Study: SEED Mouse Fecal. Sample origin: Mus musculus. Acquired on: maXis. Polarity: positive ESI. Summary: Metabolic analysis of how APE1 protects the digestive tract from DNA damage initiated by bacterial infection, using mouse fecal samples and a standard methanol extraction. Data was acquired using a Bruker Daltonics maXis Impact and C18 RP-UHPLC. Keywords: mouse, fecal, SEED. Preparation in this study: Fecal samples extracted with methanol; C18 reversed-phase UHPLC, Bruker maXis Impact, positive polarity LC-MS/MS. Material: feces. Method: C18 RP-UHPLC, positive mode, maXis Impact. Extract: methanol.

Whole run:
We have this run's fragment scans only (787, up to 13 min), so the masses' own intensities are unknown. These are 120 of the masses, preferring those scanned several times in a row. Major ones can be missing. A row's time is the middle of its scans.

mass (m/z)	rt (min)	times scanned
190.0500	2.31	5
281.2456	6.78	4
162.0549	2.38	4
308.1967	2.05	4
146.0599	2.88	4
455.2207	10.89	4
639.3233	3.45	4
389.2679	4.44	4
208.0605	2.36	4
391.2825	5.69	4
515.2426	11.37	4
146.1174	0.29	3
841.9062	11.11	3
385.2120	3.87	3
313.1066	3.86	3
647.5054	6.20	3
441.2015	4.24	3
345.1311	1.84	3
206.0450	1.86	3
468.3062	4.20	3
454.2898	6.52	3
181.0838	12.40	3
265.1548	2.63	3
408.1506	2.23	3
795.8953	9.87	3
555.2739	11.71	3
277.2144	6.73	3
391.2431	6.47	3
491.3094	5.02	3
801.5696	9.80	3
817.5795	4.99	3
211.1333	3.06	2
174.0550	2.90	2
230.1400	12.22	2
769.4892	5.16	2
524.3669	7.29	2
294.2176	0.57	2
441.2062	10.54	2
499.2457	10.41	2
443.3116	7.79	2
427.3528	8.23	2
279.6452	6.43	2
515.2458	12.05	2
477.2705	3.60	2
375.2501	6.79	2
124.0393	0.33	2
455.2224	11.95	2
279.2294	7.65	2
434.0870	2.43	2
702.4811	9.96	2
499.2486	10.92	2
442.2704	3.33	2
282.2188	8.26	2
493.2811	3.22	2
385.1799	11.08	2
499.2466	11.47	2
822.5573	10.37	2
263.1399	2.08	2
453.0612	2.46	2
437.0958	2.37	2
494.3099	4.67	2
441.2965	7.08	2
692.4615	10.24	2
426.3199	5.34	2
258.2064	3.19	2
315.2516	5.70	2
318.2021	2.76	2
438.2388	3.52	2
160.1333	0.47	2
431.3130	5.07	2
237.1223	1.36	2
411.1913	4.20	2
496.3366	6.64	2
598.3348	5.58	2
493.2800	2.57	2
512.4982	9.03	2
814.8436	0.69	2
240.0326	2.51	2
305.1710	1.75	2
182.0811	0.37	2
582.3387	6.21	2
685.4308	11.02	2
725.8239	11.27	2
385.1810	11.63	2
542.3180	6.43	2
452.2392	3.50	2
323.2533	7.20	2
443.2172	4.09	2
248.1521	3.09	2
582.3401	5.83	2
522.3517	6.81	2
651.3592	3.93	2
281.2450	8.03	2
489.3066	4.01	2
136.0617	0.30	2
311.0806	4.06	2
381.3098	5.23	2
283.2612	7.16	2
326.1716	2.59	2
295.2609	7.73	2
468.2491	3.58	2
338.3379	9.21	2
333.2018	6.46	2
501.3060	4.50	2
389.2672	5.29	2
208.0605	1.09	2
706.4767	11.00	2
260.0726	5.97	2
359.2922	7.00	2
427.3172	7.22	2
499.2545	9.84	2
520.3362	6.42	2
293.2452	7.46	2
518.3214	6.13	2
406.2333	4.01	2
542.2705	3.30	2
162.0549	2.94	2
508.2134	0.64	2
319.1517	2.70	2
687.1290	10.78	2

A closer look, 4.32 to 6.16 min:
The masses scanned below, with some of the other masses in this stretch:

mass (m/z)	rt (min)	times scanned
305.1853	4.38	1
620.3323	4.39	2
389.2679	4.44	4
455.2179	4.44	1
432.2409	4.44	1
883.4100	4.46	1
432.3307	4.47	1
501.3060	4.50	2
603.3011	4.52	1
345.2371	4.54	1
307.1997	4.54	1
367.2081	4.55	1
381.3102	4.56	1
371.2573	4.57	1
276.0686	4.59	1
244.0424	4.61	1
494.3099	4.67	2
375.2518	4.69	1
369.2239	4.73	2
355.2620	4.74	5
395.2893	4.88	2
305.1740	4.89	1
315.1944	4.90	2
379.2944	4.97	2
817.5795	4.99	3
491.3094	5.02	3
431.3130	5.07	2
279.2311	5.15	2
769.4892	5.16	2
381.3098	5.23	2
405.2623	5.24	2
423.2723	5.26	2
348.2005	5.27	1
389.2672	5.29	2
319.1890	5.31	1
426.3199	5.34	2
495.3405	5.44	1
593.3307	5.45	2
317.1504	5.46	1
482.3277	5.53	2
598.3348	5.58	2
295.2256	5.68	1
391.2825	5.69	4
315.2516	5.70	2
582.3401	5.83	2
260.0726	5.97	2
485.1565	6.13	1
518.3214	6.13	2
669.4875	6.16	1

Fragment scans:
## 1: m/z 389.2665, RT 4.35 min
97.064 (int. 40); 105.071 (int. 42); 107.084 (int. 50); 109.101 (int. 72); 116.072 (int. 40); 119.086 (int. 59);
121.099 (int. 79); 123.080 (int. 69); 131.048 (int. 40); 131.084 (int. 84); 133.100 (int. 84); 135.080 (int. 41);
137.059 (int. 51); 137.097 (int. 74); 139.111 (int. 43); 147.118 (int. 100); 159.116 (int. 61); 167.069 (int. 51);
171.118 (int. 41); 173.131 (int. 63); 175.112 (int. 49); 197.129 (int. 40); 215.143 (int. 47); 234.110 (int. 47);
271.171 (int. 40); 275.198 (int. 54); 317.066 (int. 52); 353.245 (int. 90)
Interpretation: Best ion formula, uncertain: C24H37O4+.
Peak formulas, by exact mass:
  97.064 C6H9O+
  105.071 C8H9+
  107.084 C8H11+
  109.101 C8H13+
  119.086 C9H11+
  121.099 C9H13+
  131.048 C9H7O+
  131.084 C10H11+
  133.100 C10H13+
  135.080 C9H11O+
  137.059 C8H9O2+
  137.097 C9H13O+
  139.111 C9H15O+
  147.118 C11H15+
  159.116 C12H15+
  167.069 C9H11O3+
  173.131 C13H17+
  175.112 C12H15O+
  215.143 C15H19O+ (loss of C9H18O3)
  271.171 C18H23O2+ (loss of C6H14O2)
  275.198 C18H27O2+ (loss of C6H10O2)
  353.245 C24H33O2+ (loss of 2 H2O)

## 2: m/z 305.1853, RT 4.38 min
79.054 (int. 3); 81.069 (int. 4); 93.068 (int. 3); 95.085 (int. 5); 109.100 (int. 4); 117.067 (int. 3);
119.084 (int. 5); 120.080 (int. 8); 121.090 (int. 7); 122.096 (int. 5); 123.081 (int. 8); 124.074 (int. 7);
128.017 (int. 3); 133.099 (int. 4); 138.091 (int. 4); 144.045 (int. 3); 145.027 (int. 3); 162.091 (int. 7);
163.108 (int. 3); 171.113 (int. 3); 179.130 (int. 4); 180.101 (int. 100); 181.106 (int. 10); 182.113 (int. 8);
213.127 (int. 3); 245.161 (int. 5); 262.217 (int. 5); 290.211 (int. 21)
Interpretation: Candidate ion formulas, none certain: C17H25N2O3+ 0.27. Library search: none.

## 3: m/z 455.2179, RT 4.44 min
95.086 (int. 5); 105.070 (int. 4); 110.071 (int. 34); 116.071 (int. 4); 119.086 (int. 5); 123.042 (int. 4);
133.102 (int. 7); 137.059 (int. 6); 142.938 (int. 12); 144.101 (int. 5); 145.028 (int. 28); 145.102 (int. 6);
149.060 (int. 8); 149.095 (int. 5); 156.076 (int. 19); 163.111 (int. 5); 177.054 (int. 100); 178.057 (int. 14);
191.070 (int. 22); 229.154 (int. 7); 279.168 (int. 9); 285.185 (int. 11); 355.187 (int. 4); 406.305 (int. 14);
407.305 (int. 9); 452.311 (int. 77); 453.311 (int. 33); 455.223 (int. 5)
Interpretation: Ion C25H31N2O6+, likely [M+H]+ of C25H30N2O6; structure open. This scan alone may not settle the call.
Ranked candidates for C25H30N2O6 [M+H]+:
  COc1cc(C=CC(=O)NCCCCCNC(=O)C=Cc2ccc(O)c(OC)c2)ccc1O (in silico) 0.15
  something else 0.85
Peak formulas, by exact mass:
  95.086 C7H11+
  105.070 C8H9+
  116.071 C5H10NO2+
  119.086 C9H11+
  123.042 C7H7O2+
  133.102 C10H13+
  137.059 C8H9O2+
  144.101 C7H14NO2+
  145.028 C9H5O2+
  145.102 C11H13+
  149.060 C9H9O2+
  149.095 C10H13O+
  163.111 C11H15O+
  177.054 C10H9O3+
  191.070 C11H11O3+
  229.154 C11H21N2O3+
  279.168 C15H23N2O3+ (loss of C10H8O3)
  285.185 C19H25O2+ (loss of C6H6N2O4)

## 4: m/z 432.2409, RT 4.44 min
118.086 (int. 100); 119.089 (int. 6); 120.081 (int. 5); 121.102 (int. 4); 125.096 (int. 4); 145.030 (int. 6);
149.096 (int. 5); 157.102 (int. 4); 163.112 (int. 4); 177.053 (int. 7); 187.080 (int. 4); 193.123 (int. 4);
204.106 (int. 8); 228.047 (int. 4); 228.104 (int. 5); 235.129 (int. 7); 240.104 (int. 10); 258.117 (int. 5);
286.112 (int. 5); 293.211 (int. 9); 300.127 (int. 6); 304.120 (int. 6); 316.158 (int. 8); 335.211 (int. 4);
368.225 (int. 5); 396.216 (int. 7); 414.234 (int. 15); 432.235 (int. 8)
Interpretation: Best ion formula, uncertain: C21H38NO6S+. This scan alone may not settle the call.
Peak formulas, by exact mass:
  118.086 C5H12NO2+
  120.081 C8H10N+
  145.030 C6H9O2S+
  149.096 C10H13O+
  177.053 C10H9O3+
  204.106 C9H18NO2S+
  228.104 C11H18NO2S+
  235.129 C14H19O3+
  240.104 C12H18NO2S+ (loss of C9H20O4)
  258.117 C12H20NO3S+ (loss of C9H18O3)
  286.112 C13H20NO4S+ (loss of C8H18O2)
  300.127 C14H22NO4S+ (loss of C7H16O2)
  304.120 C13H22NO5S+ (loss of C8H16O)
  316.158 C15H26NO4S+ (loss of C6H12O2)
  368.225 C20H34NO3S+ (loss of CH2O2 + H2O)
  396.216 C21H34NO4S+ (loss of 2 H2O)
  414.234 C21H36NO5S+ (loss of H2O)
  432.235 C21H38NO6S+ precursor

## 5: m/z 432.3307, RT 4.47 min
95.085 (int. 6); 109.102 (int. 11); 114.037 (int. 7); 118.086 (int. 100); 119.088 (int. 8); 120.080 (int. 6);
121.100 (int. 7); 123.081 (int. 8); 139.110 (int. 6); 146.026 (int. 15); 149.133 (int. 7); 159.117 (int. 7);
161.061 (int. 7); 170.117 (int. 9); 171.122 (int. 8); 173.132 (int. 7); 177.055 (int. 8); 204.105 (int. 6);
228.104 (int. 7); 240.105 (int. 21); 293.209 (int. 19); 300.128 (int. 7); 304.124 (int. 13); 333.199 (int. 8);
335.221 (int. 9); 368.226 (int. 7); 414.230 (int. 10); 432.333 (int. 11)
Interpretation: Small ions: 149.133 C11H17+, 118.086 C5H12NO2+, 109.102 C8H13+. Formula: undetermined. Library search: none.

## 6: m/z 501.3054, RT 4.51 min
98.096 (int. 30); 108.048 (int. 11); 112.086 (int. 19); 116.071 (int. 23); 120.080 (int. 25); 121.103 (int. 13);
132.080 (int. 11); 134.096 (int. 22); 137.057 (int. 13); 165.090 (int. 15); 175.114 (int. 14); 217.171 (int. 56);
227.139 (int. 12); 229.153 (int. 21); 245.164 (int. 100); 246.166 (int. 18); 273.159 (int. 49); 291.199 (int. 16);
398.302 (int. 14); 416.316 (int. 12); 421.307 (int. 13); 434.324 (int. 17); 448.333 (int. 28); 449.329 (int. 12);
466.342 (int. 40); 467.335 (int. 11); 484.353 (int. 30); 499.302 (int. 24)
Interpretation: Small ions: 116.071 C5H10NO2+, 98.096 C6H12N+. Formula: undetermined. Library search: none.

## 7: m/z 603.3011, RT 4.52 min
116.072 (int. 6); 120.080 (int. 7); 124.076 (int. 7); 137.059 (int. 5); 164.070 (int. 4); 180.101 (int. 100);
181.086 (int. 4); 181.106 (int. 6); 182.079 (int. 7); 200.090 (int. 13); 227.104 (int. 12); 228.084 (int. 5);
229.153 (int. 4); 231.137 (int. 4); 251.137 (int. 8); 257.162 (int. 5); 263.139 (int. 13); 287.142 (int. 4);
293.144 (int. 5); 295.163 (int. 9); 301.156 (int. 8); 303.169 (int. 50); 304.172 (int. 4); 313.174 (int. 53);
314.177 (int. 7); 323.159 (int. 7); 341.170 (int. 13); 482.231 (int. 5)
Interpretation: Ion C30H43N4O9+, likely [M+H]+ of C30H42N4O9; structure open. This scan alone may not settle the call.
Peak formulas, by exact mass:
  116.072 C5H10NO2+
  120.080 C8H10N+
  124.076 C7H10NO+
  137.059 C8H9O2+
  180.101 C10H14NO2+
  182.079 C9H12NO3+
  200.090 C9H14NO4+
  229.153 C11H21N2O3+
  251.137 C13H19N2O3+
  263.139 C14H19N2O3+
  293.144 C10H21N4O6+

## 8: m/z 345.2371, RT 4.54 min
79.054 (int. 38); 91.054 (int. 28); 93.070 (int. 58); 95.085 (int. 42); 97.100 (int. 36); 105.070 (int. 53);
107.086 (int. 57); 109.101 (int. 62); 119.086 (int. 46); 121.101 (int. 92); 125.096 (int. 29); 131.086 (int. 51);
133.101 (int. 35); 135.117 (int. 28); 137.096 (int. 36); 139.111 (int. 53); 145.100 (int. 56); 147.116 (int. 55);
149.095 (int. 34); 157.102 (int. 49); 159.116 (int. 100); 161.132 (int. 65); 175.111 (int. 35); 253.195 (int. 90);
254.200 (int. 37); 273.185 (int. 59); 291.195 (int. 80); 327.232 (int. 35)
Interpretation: Best ion formula, uncertain: C22H33O3+.
Peak formulas, by exact mass:
  79.054 C6H7+
  91.054 C7H7+
  93.070 C7H9+
  95.085 C7H11+
  97.100 C7H13+
  105.070 C8H9+
  107.086 C8H11+
  109.101 C8H13+
  119.086 C9H11+
  121.101 C9H13+
  125.096 C8H13O+
  131.086 C10H11+
  133.101 C10H13+
  135.117 C10H15+
  137.096 C9H13O+
  139.111 C9H15O+
  145.100 C11H13+
  147.116 C11H15+ (loss of C11H18O3)
  149.095 C10H13O+ (loss of C12H20O2)
  157.102 C12H13+ (loss of C10H20O3)
  159.116 C12H15+ (loss of C10H18O3)
  161.132 C12H17+ (loss of C10H16O3)
  175.111 C12H15O+ (loss of C10H18O2)
  253.195 C19H25+ (loss of C3H8O3)
  273.185 C18H25O2+ (loss of C4H8O)
  291.195 C18H27O3+ (loss of C4H6)
  327.232 C22H31O2+ (loss of H2O)

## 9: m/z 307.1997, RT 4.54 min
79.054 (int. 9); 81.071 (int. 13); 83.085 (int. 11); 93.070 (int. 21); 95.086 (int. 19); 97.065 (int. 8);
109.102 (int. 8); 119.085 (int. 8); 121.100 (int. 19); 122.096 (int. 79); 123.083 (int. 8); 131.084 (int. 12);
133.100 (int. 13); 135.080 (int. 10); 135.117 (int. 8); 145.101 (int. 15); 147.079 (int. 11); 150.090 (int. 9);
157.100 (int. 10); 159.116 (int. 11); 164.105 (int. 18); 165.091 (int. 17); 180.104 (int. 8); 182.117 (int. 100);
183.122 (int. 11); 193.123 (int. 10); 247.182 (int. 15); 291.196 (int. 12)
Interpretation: Small ions: 109.102 C8H13+, 93.070 C7H9+, 83.085 C6H11+, 81.071 C6H9+. Candidate ion formulas, none certain: C17H27N2O3+ 0.47. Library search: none.

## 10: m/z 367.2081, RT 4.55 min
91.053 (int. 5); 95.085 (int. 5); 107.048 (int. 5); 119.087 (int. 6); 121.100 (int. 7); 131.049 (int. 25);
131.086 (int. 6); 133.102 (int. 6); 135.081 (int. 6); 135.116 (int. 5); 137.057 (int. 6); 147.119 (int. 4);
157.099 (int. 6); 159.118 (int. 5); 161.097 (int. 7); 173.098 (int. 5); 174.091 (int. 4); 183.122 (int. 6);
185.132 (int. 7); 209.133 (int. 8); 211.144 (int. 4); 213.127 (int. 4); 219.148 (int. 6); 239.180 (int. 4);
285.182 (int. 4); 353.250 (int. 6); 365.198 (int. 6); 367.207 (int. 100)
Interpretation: Best ion formula, uncertain: C20H31O6+. This scan alone may not settle the call.
Peak formulas, by exact mass:
  91.053 C7H7+
  95.085 C7H11+
  107.048 C7H7O+
  121.100 C9H13+
  131.049 C9H7O+
  131.086 C10H11+
  133.102 C10H13+
  135.081 C9H11O+
  135.116 C10H15+
  137.057 C8H9O2+
  157.099 C12H13+
  159.118 C12H15+
  161.097 C11H13O+
  185.132 C14H17+ (loss of C6H14O6)
  239.180 C18H23+
  285.182 C19H25O2+
  367.207 C20H31O6+ precursor

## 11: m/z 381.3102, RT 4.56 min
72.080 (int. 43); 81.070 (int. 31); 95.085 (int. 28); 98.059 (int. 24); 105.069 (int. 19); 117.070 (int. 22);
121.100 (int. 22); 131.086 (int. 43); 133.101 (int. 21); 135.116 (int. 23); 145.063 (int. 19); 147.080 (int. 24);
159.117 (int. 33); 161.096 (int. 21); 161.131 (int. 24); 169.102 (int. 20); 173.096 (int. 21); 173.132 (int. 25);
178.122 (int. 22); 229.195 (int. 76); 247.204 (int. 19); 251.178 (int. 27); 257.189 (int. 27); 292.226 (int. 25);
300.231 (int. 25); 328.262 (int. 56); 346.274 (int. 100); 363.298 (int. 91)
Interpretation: Best ion formula, uncertain: C22H41N2O3+.
Peak formulas, by exact mass:
  72.080 C4H10N+
  81.070 C6H9+
  95.085 C7H11+
  98.059 C5H8NO+
  105.069 C8H9+
  117.070 C9H9+
  121.100 C9H13+
  131.086 C10H11+
  133.101 C10H13+
  135.116 C10H15+
  145.063 C10H9O+
  147.080 C10H11O+
  159.117 C12H15+
  161.096 C11H13O+
  161.131 C12H17+
  169.102 C13H13+
  173.096 C12H13O+
  173.132 C13H17+
  178.122 C11H16NO+
  247.204 C17H27O+ (loss of C5H14N2O2)
  292.226 C18H30NO2+ (loss of C4H11NO)
  300.231 C20H30NO+
  328.262 C22H34NO+ (loss of 2 H2O + NH3)
  346.274 C22H36NO2+ (loss of H2O + NH3)
  363.298 C22H39N2O2+ (loss of H2O)

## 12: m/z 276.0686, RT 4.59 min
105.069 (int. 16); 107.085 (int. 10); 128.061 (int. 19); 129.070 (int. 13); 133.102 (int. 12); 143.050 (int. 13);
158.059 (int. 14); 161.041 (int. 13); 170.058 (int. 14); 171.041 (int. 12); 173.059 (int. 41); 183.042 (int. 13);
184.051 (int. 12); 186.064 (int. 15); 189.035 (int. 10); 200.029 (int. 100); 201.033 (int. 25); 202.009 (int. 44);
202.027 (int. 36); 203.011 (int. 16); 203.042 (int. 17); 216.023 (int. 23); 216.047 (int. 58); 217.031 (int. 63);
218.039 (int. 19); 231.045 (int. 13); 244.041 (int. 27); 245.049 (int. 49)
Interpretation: Best ion formula, uncertain: C14H14NO3S+.
Peak formulas, by exact mass:
  105.069 C8H9+ (loss of C6H5NO3S)
  107.085 C8H11+ (loss of C6H3NO3S)
  129.070 C10H9+ (loss of C4H5NO3S)
  158.059 C10H8NO+ (loss of C4H6O2S)
  161.041 C10H9S+ (loss of C4H5NO3)
  170.058 C11H8NO+ (loss of C3H6O2S)
  173.059 C11H9O2+ (loss of C3H5NOS)
  183.042 C12H7O2+ (loss of C2H7NOS)
  189.035 C11H9OS+ (loss of C3H5NO2)
  216.047 C12H10NOS+ (loss of C2H4O2)
  217.031 C12H9O2S+ (loss of C2H5NO)
  231.045 C13H11O2S+ (loss of CH3NO)
  244.041 C13H10NO2S+ (loss of CH4O)

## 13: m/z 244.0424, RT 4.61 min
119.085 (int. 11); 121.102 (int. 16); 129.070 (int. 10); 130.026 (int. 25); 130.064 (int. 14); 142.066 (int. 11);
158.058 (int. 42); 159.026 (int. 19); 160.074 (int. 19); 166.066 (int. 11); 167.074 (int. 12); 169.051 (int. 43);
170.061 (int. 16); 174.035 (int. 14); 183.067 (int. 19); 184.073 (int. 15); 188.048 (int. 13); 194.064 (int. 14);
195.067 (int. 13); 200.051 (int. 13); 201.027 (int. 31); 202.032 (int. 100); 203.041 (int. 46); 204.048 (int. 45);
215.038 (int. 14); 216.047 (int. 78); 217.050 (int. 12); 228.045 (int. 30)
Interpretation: Neutral losses: CO to 216.047, C2H2O to 202.032, CO2 to 200.051. Candidate ion formulas, none certain: C13H10NO2S+ 0.68; C10H11FNO3S+ 0.14; C7H11NNaO7+ 0.13. If right, neutral C13H9NO2S, [M+H]+. Under C13H10NO2S+: peaks explained: 216.047 C12H10NOS+, 202.032 C11H8NOS+, 200.051 C12H10NS+, 174.035 C10H8NS+, 170.061 C11H8NO+, 166.066 C12H8N+, 159.026 C10H7S+, 158.058 C10H8NO+, 142.066 C10H8N+, 130.064 C9H8N+, 129.070 C10H9+. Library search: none.

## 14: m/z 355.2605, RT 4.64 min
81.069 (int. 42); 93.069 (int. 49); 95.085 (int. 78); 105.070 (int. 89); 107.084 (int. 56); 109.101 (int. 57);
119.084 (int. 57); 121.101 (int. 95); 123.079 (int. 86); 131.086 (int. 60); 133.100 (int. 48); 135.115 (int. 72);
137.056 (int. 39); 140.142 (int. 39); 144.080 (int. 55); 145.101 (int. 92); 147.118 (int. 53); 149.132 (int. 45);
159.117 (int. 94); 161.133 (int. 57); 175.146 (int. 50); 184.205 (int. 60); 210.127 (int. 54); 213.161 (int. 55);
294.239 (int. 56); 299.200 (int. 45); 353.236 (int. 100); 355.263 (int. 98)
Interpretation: Best ion formula, uncertain: C24H35O2+.
Peak formulas, by exact mass:
  81.069 C6H9+
  93.069 C7H9+
  95.085 C7H11+
  105.070 C8H9+
  107.084 C8H11+
  109.101 C8H13+
  119.084 C9H11+
  121.101 C9H13+
  131.086 C10H11+
  133.100 C10H13+
  135.115 C10H15+
  145.101 C11H13+
  149.132 C11H17+
  159.117 C12H15+ (loss of C12H20O2)
  161.133 C12H17+ (loss of C12H18O2)
  175.146 C13H19+ (loss of C11H16O2)
  213.161 C16H21+ (loss of C8H14O2)
  299.200 C20H27O2+ (loss of C4H8)
  355.263 C24H35O2+ precursor

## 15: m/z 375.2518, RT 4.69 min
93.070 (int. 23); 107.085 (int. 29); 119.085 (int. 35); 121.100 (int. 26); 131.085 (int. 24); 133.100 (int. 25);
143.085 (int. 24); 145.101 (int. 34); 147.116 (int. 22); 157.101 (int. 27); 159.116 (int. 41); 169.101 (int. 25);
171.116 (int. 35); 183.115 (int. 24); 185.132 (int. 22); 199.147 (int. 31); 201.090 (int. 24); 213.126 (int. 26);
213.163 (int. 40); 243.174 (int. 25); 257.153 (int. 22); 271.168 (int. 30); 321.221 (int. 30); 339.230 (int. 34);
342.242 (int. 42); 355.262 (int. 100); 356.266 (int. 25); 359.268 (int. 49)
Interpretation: The ion is C23H35O4+. This scan alone may not settle the call.
Ranked candidates:
  CC(CC(=O)O)C1C(O)CC2C3C(O)CC4CC(O)CCC4(C)C3CC(O)C21C as [M+H-2H2O]+ (in silico) 0.07
  CC(CC(=O)O)C1CCC2C3C(O)CC4CC(=O)CCC4(C)C3CC(O)C12C as [M+H-H2O]+ 0.06
  CC(CC(=O)O)C1CCC2C3C(O)CC4CC(O)CC(O)C4(C)C3CC(O)C12C as [M+H-2H2O]+ (in silico) 0.06
  something else 0.81
Peak formulas, by exact mass:
  93.070 C7H9+
  107.085 C8H11+
  119.085 C9H11+
  121.100 C9H13+
  131.085 C10H11+
  133.100 C10H13+
  143.085 C11H11+
  145.101 C11H13+
  147.116 C11H15+
  157.101 C12H13+
  159.116 C12H15+
  169.101 C13H13+
  171.116 C13H15+
  183.115 C14H15+ (loss of C9H20O4)
  185.132 C14H17+ (loss of C9H18O4)
  199.147 C15H19+ (loss of C8H16O4)
  201.090 C13H13O2+ (loss of C10H22O2)
  213.126 C15H17O+ (loss of C8H18O3)
  213.163 C16H21+ (loss of C7H14O4)
  243.174 C17H23O+ (loss of C6H12O3)
  257.153 C17H21O2+ (loss of C6H14O2)
  271.168 C18H23O2+ (loss of C5H12O2)
  321.221 C23H29O+ (loss of 3 H2O)
  339.230 C23H31O2+ (loss of 2 H2O)

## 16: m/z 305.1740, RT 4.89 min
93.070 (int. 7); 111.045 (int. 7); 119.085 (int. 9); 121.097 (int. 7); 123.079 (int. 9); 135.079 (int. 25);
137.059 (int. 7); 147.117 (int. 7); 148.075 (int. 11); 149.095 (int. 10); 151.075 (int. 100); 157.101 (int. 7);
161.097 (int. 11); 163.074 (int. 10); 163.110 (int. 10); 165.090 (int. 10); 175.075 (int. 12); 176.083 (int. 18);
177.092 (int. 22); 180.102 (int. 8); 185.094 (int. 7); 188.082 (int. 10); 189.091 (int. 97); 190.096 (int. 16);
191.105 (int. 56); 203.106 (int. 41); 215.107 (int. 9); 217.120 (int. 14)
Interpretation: The ion is C18H25O4+.
Peak formulas, by exact mass:
  93.070 C7H9+
  111.045 C6H7O2+ (loss of C12H18O2)
  119.085 C9H11+ (loss of C9H14O4)
  135.079 C9H11O+ (loss of C9H14O3)
  137.059 C8H9O2+ (loss of C10H16O2)
  147.117 C11H15+ (loss of C7H10O4)
  149.095 C10H13O+ (loss of C8H12O3)
  151.075 C9H11O2+ (loss of C9H14O2)
  157.101 C12H13+ (loss of C6H12O4)
  161.097 C11H13O+ (loss of C7H12O3)
  163.074 C10H11O2+ (loss of C8H14O2)
  163.110 C11H15O+ (loss of C7H10O3)
  165.090 C10H13O2+ (loss of C8H12O2)
  175.075 C11H11O2+ (loss of C7H14O2)
  177.092 C11H13O2+ (loss of C7H12O2)
  185.094 C13H13O+ (loss of C5H12O3)
  189.091 C12H13O2+ (loss of C6H12O2)
  191.105 C12H15O2+ (loss of C6H10O2)
  203.106 C13H15O2+ (loss of C5H10O2)
  215.107 C14H15O2+ (loss of C4H10O2)
  217.120 C14H17O2+ (loss of C4H8O2)

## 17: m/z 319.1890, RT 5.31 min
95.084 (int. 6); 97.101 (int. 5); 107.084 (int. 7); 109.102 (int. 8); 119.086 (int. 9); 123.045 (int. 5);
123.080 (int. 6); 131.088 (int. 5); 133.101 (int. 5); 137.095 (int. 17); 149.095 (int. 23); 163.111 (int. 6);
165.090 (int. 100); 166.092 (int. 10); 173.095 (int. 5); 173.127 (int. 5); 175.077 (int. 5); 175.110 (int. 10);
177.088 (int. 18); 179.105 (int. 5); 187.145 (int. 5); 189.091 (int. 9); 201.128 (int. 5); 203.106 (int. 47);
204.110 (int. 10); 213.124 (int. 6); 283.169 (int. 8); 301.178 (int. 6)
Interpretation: Ion C19H27O4+, likely [M+H]+ of C19H26O4; structure open.
Peak formulas, by exact mass:
  95.084 C7H11+
  97.101 C7H13+
  107.084 C8H11+
  109.102 C8H13+
  119.086 C9H11+
  123.045 C7H7O2+ (loss of C12H20O2)
  133.101 C10H13+ (loss of C9H14O4)
  137.095 C9H13O+ (loss of C10H14O3)
  149.095 C10H13O+ (loss of C9H14O3)
  163.111 C11H15O+ (loss of C8H12O3)
  165.090 C10H13O2+ (loss of C9H14O2)
  173.095 C12H13O+ (loss of C7H14O3)
  175.077 C11H11O2+ (loss of C8H16O2)
  175.110 C12H15O+ (loss of C7H12O3)
  177.088 C11H13O2+ (loss of C8H14O2)
  179.105 C11H15O2+ (loss of C8H12O2)
  187.145 C14H19+ (loss of C5H8O4)
  189.091 C12H13O2+ (loss of C7H14O2)
  201.128 C14H17O+ (loss of C5H10O3)
  203.106 C13H15O2+ (loss of C6H12O2)
  213.124 C15H17O+ (loss of C4H10O3)
  283.169 C19H23O2+ (loss of 2 H2O)
  301.178 C19H25O3+ (loss of H2O)

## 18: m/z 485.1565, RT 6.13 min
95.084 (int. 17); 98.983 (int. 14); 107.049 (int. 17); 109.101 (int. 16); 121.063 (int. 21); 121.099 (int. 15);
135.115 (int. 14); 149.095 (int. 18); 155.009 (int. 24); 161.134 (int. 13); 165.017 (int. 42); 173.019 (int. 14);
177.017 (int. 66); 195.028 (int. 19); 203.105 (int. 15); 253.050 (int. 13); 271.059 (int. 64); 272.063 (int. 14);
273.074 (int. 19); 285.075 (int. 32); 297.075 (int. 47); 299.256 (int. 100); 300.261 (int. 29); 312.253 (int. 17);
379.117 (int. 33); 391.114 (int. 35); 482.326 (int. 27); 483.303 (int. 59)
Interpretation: Ion C29H25O7+, likely [M+H]+ of C29H24O7; structure open.
Peak formulas, by exact mass:
  95.084 C7H11+
  107.049 C7H7O+
  109.101 C8H13+
  121.063 C8H9O+
  135.115 C10H15+
  149.095 C10H13O+
  165.017 C8H5O4+
  177.017 C9H5O4+
  195.028 C9H7O5+
  203.105 C13H15O2+
  253.050 C15H9O4+
  271.059 C15H11O5+
  273.074 C15H13O5+
  285.075 C16H13O5+
  297.075 C17H13O5+ (loss of C12H12O2)
  379.117 C22H19O6+ (loss of C7H6O)
  391.114 C23H19O6+ (loss of C6H6O)

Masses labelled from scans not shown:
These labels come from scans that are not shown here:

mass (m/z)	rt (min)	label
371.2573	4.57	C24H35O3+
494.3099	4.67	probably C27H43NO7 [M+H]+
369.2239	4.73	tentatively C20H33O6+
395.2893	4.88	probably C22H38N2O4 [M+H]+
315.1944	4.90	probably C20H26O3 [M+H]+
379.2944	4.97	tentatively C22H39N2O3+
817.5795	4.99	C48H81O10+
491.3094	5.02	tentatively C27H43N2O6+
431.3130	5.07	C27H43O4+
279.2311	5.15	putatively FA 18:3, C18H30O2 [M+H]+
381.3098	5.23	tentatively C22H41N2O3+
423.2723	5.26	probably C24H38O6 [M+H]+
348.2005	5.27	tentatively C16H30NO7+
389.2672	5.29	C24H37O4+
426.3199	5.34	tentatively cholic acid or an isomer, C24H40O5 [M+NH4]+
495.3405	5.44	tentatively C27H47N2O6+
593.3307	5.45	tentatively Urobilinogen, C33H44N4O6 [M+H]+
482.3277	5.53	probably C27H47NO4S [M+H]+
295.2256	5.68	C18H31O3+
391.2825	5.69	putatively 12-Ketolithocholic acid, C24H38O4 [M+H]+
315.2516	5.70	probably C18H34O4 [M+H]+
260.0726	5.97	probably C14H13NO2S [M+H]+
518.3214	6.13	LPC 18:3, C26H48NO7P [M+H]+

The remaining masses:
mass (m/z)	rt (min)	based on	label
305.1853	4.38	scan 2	unknown
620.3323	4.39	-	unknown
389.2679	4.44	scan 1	tentatively C24H37O4+
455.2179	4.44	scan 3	probably C25H30N2O6 [M+H]+
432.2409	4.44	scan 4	tentatively C21H38NO6S+
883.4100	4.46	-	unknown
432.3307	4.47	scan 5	unknown
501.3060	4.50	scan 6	unknown
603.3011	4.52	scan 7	probably C30H42N4O9 [M+H]+
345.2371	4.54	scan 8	tentatively C22H33O3+
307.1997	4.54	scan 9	unknown
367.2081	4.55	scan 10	tentatively C20H31O6+
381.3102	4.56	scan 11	tentatively C22H41N2O3+
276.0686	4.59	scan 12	tentatively C14H14NO3S+
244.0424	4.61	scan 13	unknown
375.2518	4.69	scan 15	probably C23H35O4+
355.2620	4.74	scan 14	tentatively C24H35O2+
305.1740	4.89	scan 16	C18H25O4+
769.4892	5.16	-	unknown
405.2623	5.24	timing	probably [M+H-H2O]+ of the molecule that gives 423.2723 (C24H38O6)
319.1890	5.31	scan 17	probably C19H26O4 [M+H]+
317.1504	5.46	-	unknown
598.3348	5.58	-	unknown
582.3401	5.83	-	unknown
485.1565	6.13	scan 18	probably C29H24O7 [M+H]+
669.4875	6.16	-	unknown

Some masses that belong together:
- At 5.26 min, 2 masses probably come from one molecule, C24H38O6: 423.2723 [M+H]+ and 405.2623 [M+H-H2O]+.